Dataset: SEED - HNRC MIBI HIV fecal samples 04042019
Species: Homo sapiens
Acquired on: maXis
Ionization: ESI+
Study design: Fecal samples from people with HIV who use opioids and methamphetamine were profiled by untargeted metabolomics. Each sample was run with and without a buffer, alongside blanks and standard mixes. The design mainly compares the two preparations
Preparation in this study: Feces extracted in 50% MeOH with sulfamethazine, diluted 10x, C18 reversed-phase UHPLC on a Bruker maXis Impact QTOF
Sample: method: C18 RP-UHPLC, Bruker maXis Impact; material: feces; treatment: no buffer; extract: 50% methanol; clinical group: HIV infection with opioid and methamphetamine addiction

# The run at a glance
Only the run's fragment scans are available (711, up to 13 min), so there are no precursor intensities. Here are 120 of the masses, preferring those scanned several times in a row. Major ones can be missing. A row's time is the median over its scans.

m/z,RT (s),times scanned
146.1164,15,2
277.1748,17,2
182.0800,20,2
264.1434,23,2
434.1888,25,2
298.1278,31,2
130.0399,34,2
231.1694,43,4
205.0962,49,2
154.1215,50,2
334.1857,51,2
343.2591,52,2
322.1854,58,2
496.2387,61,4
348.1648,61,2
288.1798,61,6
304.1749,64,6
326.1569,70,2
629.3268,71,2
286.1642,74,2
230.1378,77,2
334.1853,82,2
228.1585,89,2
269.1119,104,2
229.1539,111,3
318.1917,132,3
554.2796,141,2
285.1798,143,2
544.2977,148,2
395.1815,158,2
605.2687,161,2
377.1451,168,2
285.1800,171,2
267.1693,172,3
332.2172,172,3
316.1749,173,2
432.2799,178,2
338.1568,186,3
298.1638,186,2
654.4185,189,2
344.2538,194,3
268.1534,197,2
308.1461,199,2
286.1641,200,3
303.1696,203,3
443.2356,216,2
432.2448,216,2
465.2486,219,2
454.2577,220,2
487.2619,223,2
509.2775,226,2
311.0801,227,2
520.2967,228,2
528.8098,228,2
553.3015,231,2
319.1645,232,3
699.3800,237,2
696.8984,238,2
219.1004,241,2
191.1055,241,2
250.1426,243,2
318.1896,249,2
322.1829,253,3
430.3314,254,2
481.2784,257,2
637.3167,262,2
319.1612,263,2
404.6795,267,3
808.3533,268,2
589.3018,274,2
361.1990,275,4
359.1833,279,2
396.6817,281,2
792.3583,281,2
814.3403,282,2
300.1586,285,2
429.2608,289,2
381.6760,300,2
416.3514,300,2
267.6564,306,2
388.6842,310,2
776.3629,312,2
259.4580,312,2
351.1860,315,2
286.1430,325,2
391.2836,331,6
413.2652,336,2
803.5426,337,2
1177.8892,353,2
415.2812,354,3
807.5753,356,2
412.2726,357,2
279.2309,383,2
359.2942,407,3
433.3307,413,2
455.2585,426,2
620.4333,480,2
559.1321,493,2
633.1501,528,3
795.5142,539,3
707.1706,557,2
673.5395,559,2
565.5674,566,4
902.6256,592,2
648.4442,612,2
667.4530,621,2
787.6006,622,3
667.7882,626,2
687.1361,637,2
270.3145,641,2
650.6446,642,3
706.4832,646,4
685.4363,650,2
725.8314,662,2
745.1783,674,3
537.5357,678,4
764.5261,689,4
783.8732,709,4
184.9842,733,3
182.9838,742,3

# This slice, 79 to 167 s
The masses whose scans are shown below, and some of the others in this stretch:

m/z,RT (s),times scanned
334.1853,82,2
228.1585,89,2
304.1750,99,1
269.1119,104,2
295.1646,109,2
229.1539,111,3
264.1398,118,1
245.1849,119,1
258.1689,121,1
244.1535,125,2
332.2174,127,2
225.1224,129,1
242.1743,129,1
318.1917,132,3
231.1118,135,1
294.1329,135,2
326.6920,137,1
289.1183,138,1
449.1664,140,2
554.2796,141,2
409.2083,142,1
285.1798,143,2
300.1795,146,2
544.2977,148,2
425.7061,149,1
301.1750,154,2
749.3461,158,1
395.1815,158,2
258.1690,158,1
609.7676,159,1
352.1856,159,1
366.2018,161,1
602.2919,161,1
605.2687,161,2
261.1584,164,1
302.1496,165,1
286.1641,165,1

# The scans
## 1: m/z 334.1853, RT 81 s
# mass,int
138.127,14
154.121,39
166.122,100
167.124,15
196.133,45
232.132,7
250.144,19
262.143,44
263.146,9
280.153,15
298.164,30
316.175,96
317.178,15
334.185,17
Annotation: Precursor loses 2 H2O to 298.164, 3 H2O to 280.153, C6H12O6 to 154.121. Ion C15H28NO7+, likely [M+H]+ of C15H27NO7; structure open. A better scan would help confirm this.

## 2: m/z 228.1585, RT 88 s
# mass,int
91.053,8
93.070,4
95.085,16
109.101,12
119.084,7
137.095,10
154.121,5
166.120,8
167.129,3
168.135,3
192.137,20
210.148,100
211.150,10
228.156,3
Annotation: Precursor loses 2 H2O to 192.137. Assigned ions: 192.137 C12H18NO+, 95.085 C7H11+. Ion C12H22NO3+, likely [M+H]+ of C12H21NO3; structure open.

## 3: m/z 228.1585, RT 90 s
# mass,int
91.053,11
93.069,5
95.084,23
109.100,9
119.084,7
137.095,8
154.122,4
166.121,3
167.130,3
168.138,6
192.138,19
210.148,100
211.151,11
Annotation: Ion C12H22NO3+, likely [M+H]+ of C12H21NO3; structure open.

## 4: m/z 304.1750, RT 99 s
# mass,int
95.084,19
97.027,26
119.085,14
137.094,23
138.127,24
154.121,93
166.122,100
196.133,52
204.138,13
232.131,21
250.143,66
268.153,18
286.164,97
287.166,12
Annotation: Ion C14H26NO6+, likely [M+H]+ of C14H25NO6; structure open.
Structure candidates for C14H25NO6 [M+H]+, most likely first:
- O=C(O)CC1(CNCC2(O)OCC(O)C2O)CCCCC1 (in silico) 0.14
- CC(C)CC1CC(=O)N(CC2(O)OCC(O)C(O)C2O)C1 0.03
- other 0.83

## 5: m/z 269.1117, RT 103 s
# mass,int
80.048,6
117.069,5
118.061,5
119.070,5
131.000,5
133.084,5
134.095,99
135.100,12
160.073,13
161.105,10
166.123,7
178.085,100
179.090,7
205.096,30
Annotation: Ion C12H17N2O5+, likely [M+H]+ of C12H16N2O5; structure open. Class: Carboxylic acids and derivatives.
Structure candidates for C12H16N2O5 [M+H]+, most likely first:
- NC(CCCCn1c(C=O)ccc1C(=O)O)C(=O)O (in silico) 0.19
- other 0.81

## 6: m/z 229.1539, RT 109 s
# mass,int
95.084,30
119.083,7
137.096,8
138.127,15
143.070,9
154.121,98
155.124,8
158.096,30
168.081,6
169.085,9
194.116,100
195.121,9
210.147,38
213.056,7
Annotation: Ion C11H21N2O3+, likely [M+H]+ of C11H20N2O3; structure open. Class: Carboxylic acids and derivatives.
Structure candidates for C11H20N2O3 [M+H]+, most likely first:
- 2-[1-[[(2-aminoacetyl)amino]methyl]cyclohexyl]acetic acid, NCC(=O)NCC1(CC(=O)O)CCCCC1 0.27
- other 0.73

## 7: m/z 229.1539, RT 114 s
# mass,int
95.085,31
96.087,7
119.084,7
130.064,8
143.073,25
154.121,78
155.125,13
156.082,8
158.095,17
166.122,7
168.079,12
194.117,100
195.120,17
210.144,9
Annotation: Precursor loses C2H5NO2 to 154.121. Ion formula probably C11H21N2O3+. The call may need more than this one scan.
Structure candidates for C11H20N2O3 [M+H]+, most likely first:
- 2-[1-[[(2-aminoacetyl)amino]methyl]cyclohexyl]acetic acid, NCC(=O)NCC1(CC(=O)O)CCCCC1 0.20
- other 0.80

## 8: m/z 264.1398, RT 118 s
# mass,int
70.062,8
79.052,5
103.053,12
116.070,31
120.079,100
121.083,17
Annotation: By mass alone: 120.079 C8H10N+, 103.053 C8H7+. Often a marker: 120.079 (phenylalanine immonium); isomers are possible.

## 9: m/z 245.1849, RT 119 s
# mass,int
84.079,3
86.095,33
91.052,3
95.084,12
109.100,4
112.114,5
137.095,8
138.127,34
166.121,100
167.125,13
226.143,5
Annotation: Ion C12H25N2O3+, likely [M+H]+ of C12H24N2O3; structure open.

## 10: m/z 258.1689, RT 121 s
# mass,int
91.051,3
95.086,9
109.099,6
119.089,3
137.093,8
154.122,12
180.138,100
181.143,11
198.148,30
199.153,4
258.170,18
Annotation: Ion C13H24NO4+, likely [M+H]+ of C13H23NO4; structure open.
Structure candidates for C13H23NO4 [M+H]+, most likely first:
- COC(=O)C(C)NCC1(CC(=O)O)CCCCC1 (in silico) 0.19
- other 0.81

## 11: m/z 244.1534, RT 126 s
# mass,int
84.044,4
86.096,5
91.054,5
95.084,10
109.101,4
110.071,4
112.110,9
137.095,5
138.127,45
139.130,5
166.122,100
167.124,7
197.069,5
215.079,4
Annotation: The ion is C12H22NO4+.

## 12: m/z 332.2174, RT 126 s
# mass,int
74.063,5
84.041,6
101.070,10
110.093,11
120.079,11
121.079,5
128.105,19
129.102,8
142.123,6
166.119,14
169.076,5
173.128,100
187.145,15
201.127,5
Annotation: Ion C15H30N3O5+, likely [M+H]+ of C15H29N3O5; structure open. A better scan would help confirm this.
Structure candidates for C15H29N3O5 [M+H]+, most likely first:
- Thr-Val-Leu, CC(C)CC(NC(=O)C(NC(=O)C(N)C(C)O)C(C)C)C(=O)O 0.16
- Thr-Val-Ile, CCC(C)C(NC(=O)C(NC(=O)C(N)C(C)O)C(C)C)C(=O)O 0.12
- other 0.72

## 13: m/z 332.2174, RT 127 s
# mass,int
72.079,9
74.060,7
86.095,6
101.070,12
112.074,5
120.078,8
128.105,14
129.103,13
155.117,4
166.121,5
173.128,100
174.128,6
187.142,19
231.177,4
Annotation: Peaks explained: 187.142 C9H19N2O2+, 173.128 C8H17N2O2+, 101.070 C4H9N2O+, 74.060 C3H8NO+. Ion C15H30N3O5+, likely [M+H]+ of C15H29N3O5; structure open.
Structure candidates for C15H29N3O5 [M+H]+, most likely first:
- Thr-Val-Ile, CCC(C)C(NC(=O)C(NC(=O)C(N)C(C)O)C(C)C)C(=O)O 0.19
- Thr-Val-Leu, CC(C)CC(NC(=O)C(NC(=O)C(N)C(C)O)C(C)C)C(=O)O 0.17
- other 0.64

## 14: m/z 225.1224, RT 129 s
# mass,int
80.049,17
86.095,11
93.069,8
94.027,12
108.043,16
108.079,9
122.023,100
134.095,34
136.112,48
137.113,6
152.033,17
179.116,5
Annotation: Ion C11H17N2O3+, likely [M+H]+ of C11H16N2O3; structure open.
Structure candidates for C11H16N2O3 [M+H]+, most likely first:
- NCCCCCn1c(C=O)ccc1C(=O)O (in silico) 0.17
- other 0.83

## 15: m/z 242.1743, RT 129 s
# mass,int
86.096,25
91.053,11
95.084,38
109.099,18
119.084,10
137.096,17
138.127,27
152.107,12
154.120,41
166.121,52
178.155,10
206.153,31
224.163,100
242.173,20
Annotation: Precursor loses H2O to 224.163, 2 H2O to 206.153. Ion C13H24NO3+, likely [M+H]+ of C13H23NO3; structure open.

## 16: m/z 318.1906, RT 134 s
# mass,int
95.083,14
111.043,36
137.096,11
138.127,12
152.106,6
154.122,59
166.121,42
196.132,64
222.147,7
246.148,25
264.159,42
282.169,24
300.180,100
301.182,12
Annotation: Fragment formulas: 300.180 C15H26NO5+, 264.159 C15H22NO3+, 196.132 C11H18NO2+, 166.121 C10H16NO+, 154.122 C9H16NO+, 111.043 C6H7O2+. Ion C15H28NO6+, likely [M+H]+ of C15H27NO6; structure open.

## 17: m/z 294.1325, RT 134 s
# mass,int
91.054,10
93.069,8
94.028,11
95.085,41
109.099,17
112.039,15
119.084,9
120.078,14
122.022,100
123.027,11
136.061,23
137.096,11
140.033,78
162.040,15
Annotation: Assigned product ions: 140.033 C6H6NO3+, 137.096 C9H13O+, 122.022 C6H4NO2+, 112.039 C5H6NO2+, 95.085 C7H11+, 94.028 C5H4NO+. Ion C15H20NO5+, likely [M+H]+ of C15H19NO5; structure open.

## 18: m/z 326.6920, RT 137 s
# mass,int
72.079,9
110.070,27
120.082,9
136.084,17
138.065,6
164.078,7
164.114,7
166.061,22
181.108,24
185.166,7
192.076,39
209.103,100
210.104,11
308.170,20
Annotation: By mass alone: 110.070 C5H8N3+. Often a marker: 110.070 (histidine immonium); isomers are possible.

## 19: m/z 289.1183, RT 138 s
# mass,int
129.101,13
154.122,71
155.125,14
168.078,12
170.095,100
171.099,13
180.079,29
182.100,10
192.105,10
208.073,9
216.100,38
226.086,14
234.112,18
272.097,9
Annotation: Assigned product ions: 216.100 C13H14NO2+, 170.095 C12H12N+. Ion C15H17N2O4+, likely [M+H]+ of C15H16N2O4; structure open.
Structure candidates for C15H16N2O4 [M+H]+, most likely first:
- O=C(O)CCC1NC(C(=O)O)Cc2c1[nH]c1ccccc21 0.49
- O=C(O)CCC1(C(=O)O)NCCc2c1[nH]c1ccccc21 0.09
- other 0.42

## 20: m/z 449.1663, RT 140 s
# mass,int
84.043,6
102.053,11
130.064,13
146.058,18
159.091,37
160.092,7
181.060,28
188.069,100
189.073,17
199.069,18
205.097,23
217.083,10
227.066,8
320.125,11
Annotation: Assigned product ions: 188.069 C11H10NO2+, 181.060 C8H9N2O3+, 159.091 C10H11N2+. [M+H]+ of C20H24N4O8; a weak lead is NC(CCC(=O)O)C(=O)NC(CC(=O)O)C(=O)NC(Cc1c[nH]c2ccccc12)C(=O)O or something close to it. Class: Polypeptides.

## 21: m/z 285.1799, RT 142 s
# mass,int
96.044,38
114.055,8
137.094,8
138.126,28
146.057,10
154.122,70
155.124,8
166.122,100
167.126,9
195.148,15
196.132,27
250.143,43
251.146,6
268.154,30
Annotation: Precursor loses H2O + NH3 to 250.143. The ion is C14H25N2O4+.

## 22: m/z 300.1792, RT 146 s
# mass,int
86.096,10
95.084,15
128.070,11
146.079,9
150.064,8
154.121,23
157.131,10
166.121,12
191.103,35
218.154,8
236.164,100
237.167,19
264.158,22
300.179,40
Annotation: The ion is C15H26NO5+.

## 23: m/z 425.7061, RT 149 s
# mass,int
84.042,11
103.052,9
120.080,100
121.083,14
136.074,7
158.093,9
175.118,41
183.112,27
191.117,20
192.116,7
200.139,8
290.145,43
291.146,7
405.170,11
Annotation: By mass alone: 120.080 C8H10N+. Often a marker: 120.080 (phenylalanine immonium); isomers are possible.

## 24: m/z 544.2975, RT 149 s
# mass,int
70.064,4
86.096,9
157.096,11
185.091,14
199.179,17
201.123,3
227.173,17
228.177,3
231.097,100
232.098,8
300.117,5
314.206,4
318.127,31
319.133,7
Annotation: Ion C24H42N5O9+, likely [M+H]+ of C24H41N5O9; structure open. Class: Polypeptides.

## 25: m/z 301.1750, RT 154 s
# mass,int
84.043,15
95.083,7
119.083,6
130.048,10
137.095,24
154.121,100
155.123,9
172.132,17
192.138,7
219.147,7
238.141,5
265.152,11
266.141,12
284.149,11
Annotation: Assigned product ions: 154.121 C9H16NO+, 137.095 C9H13O+. Ion C14H25N2O5+, likely [M+H]+ of C14H24N2O5; structure open.
Structure candidates for C14H24N2O5 [M+H]+, most likely first:
- NC(CCC(=O)NCC1(CC(=O)O)CCCCC1)C(=O)O (in silico) 0.22
- other 0.78

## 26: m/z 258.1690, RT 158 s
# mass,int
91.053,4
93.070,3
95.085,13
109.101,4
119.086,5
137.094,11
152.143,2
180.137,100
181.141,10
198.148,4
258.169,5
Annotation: Peaks explained: 180.137 C11H18NO+, 95.085 C7H11+. Ion C13H24NO4+, likely [M+H]+ of C13H23NO4; structure open.
Structure candidates for C13H23NO4 [M+H]+, most likely first:
- COC(=O)C(C)NCC1(CC(=O)O)CCCCC1 (in silico) 0.19
- other 0.81

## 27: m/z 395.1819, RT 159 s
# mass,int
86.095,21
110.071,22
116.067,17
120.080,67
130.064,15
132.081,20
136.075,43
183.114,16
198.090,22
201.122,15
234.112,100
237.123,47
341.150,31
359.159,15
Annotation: Precursor loses 2 H2O to 359.159, 3 H2O to 341.150. Ion C19H27N2O7+, likely [M+H]+ of C19H26N2O7; structure open. Class: Carboxylic acids and derivatives.

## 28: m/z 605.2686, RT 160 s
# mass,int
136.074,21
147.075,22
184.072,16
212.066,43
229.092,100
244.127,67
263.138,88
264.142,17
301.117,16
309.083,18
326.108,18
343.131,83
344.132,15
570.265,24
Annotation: Ion C26H37N8O9+, likely [M+H]+ of C26H36N8O9; structure open.
Structure candidates for C26H36N8O9 [M+H]+, most likely first:
- NC(=O)CC(N)C(=O)NC(CC(N)=O)C(=O)NC(CC(N)=O)C(=O)N1CCCC1C(=O)NC(Cc1ccccc1)C(=O)O (in silico) 0.23
- other 0.77

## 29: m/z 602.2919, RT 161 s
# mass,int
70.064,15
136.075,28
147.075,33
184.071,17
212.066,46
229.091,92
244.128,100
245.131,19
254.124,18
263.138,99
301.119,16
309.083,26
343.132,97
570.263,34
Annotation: Precursor loses CH4O to 570.263. By mass alone: 136.075 C8H10NO+, 70.064 C4H8N+. Often a marker: 136.075 (tyrosine immonium), 70.064 (proline immonium); isomers are possible.

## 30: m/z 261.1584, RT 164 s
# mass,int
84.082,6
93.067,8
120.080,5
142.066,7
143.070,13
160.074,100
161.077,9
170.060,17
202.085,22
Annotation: By mass alone: 120.080 C8H10N+. Ranked ion formulas (unconfirmed): C15H21N2O2+ 0.36.

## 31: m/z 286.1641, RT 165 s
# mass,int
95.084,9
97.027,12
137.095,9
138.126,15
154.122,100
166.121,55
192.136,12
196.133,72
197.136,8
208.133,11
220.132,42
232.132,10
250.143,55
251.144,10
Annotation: Ion C14H24NO5+, likely [M+H]+ of C14H23NO5; structure open.
Structure candidates, most likely first:
- O=C1CC2(CCCCC2)CN1C1OC(CO)C(O)C1O as [M+H]+ (in silico) 0.12
- CC(C)CC1CC(=O)N(CC2(O)OCC(O)C(O)C2O)C1 as [M+H-H2O]+ 0.03
- other 0.85

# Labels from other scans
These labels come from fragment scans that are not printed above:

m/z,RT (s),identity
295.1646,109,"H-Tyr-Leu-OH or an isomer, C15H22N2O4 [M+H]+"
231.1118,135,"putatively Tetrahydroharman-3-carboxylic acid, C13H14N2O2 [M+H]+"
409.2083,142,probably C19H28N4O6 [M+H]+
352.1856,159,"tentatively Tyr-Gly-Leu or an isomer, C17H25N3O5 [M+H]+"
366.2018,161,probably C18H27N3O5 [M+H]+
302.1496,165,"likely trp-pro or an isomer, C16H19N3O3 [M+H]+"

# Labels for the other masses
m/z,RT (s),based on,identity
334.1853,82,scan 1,probably C15H27NO7 [M+H]+
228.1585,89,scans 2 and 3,probably C12H21NO3 [M+H]+
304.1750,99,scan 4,probably C14H25NO6 [M+H]+
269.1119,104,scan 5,probably C12H16N2O5 [M+H]+
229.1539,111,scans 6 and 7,probably C11H20N2O3 [M+H]+
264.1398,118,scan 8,unknown
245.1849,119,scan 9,probably C12H24N2O3 [M+H]+
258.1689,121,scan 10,probably C13H23NO4 [M+H]+
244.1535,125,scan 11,C12H22NO4+
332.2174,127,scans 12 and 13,probably C15H29N3O5 [M+H]+
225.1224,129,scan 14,probably C11H16N2O3 [M+H]+
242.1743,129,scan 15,probably C13H23NO3 [M+H]+
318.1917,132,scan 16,probably C15H27NO6 [M+H]+
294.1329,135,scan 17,probably C15H19NO5 [M+H]+
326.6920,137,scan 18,unknown
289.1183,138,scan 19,probably C15H16N2O4 [M+H]+
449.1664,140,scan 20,"tentatively NC(CCC(=O)O)C(=O)NC(CC(=O)O)C(=O)NC(Cc1c[nH]c2ccccc12)C(=O)O or an isomer, C20H24N4O8 [M+H]+"
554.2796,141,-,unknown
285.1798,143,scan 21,C14H25N2O4+
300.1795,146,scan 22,C15H26NO5+
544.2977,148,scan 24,probably C24H41N5O9 [M+H]+
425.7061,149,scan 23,unknown
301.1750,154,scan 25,probably C14H24N2O5 [M+H]+
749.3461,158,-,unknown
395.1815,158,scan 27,probably C19H26N2O7 [M+H]+
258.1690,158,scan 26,probably C13H23NO4 [M+H]+
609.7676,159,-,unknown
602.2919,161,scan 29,unknown
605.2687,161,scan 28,probably C26H36N8O9 [M+H]+
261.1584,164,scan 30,unknown
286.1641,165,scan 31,probably C14H23NO5 [M+H]+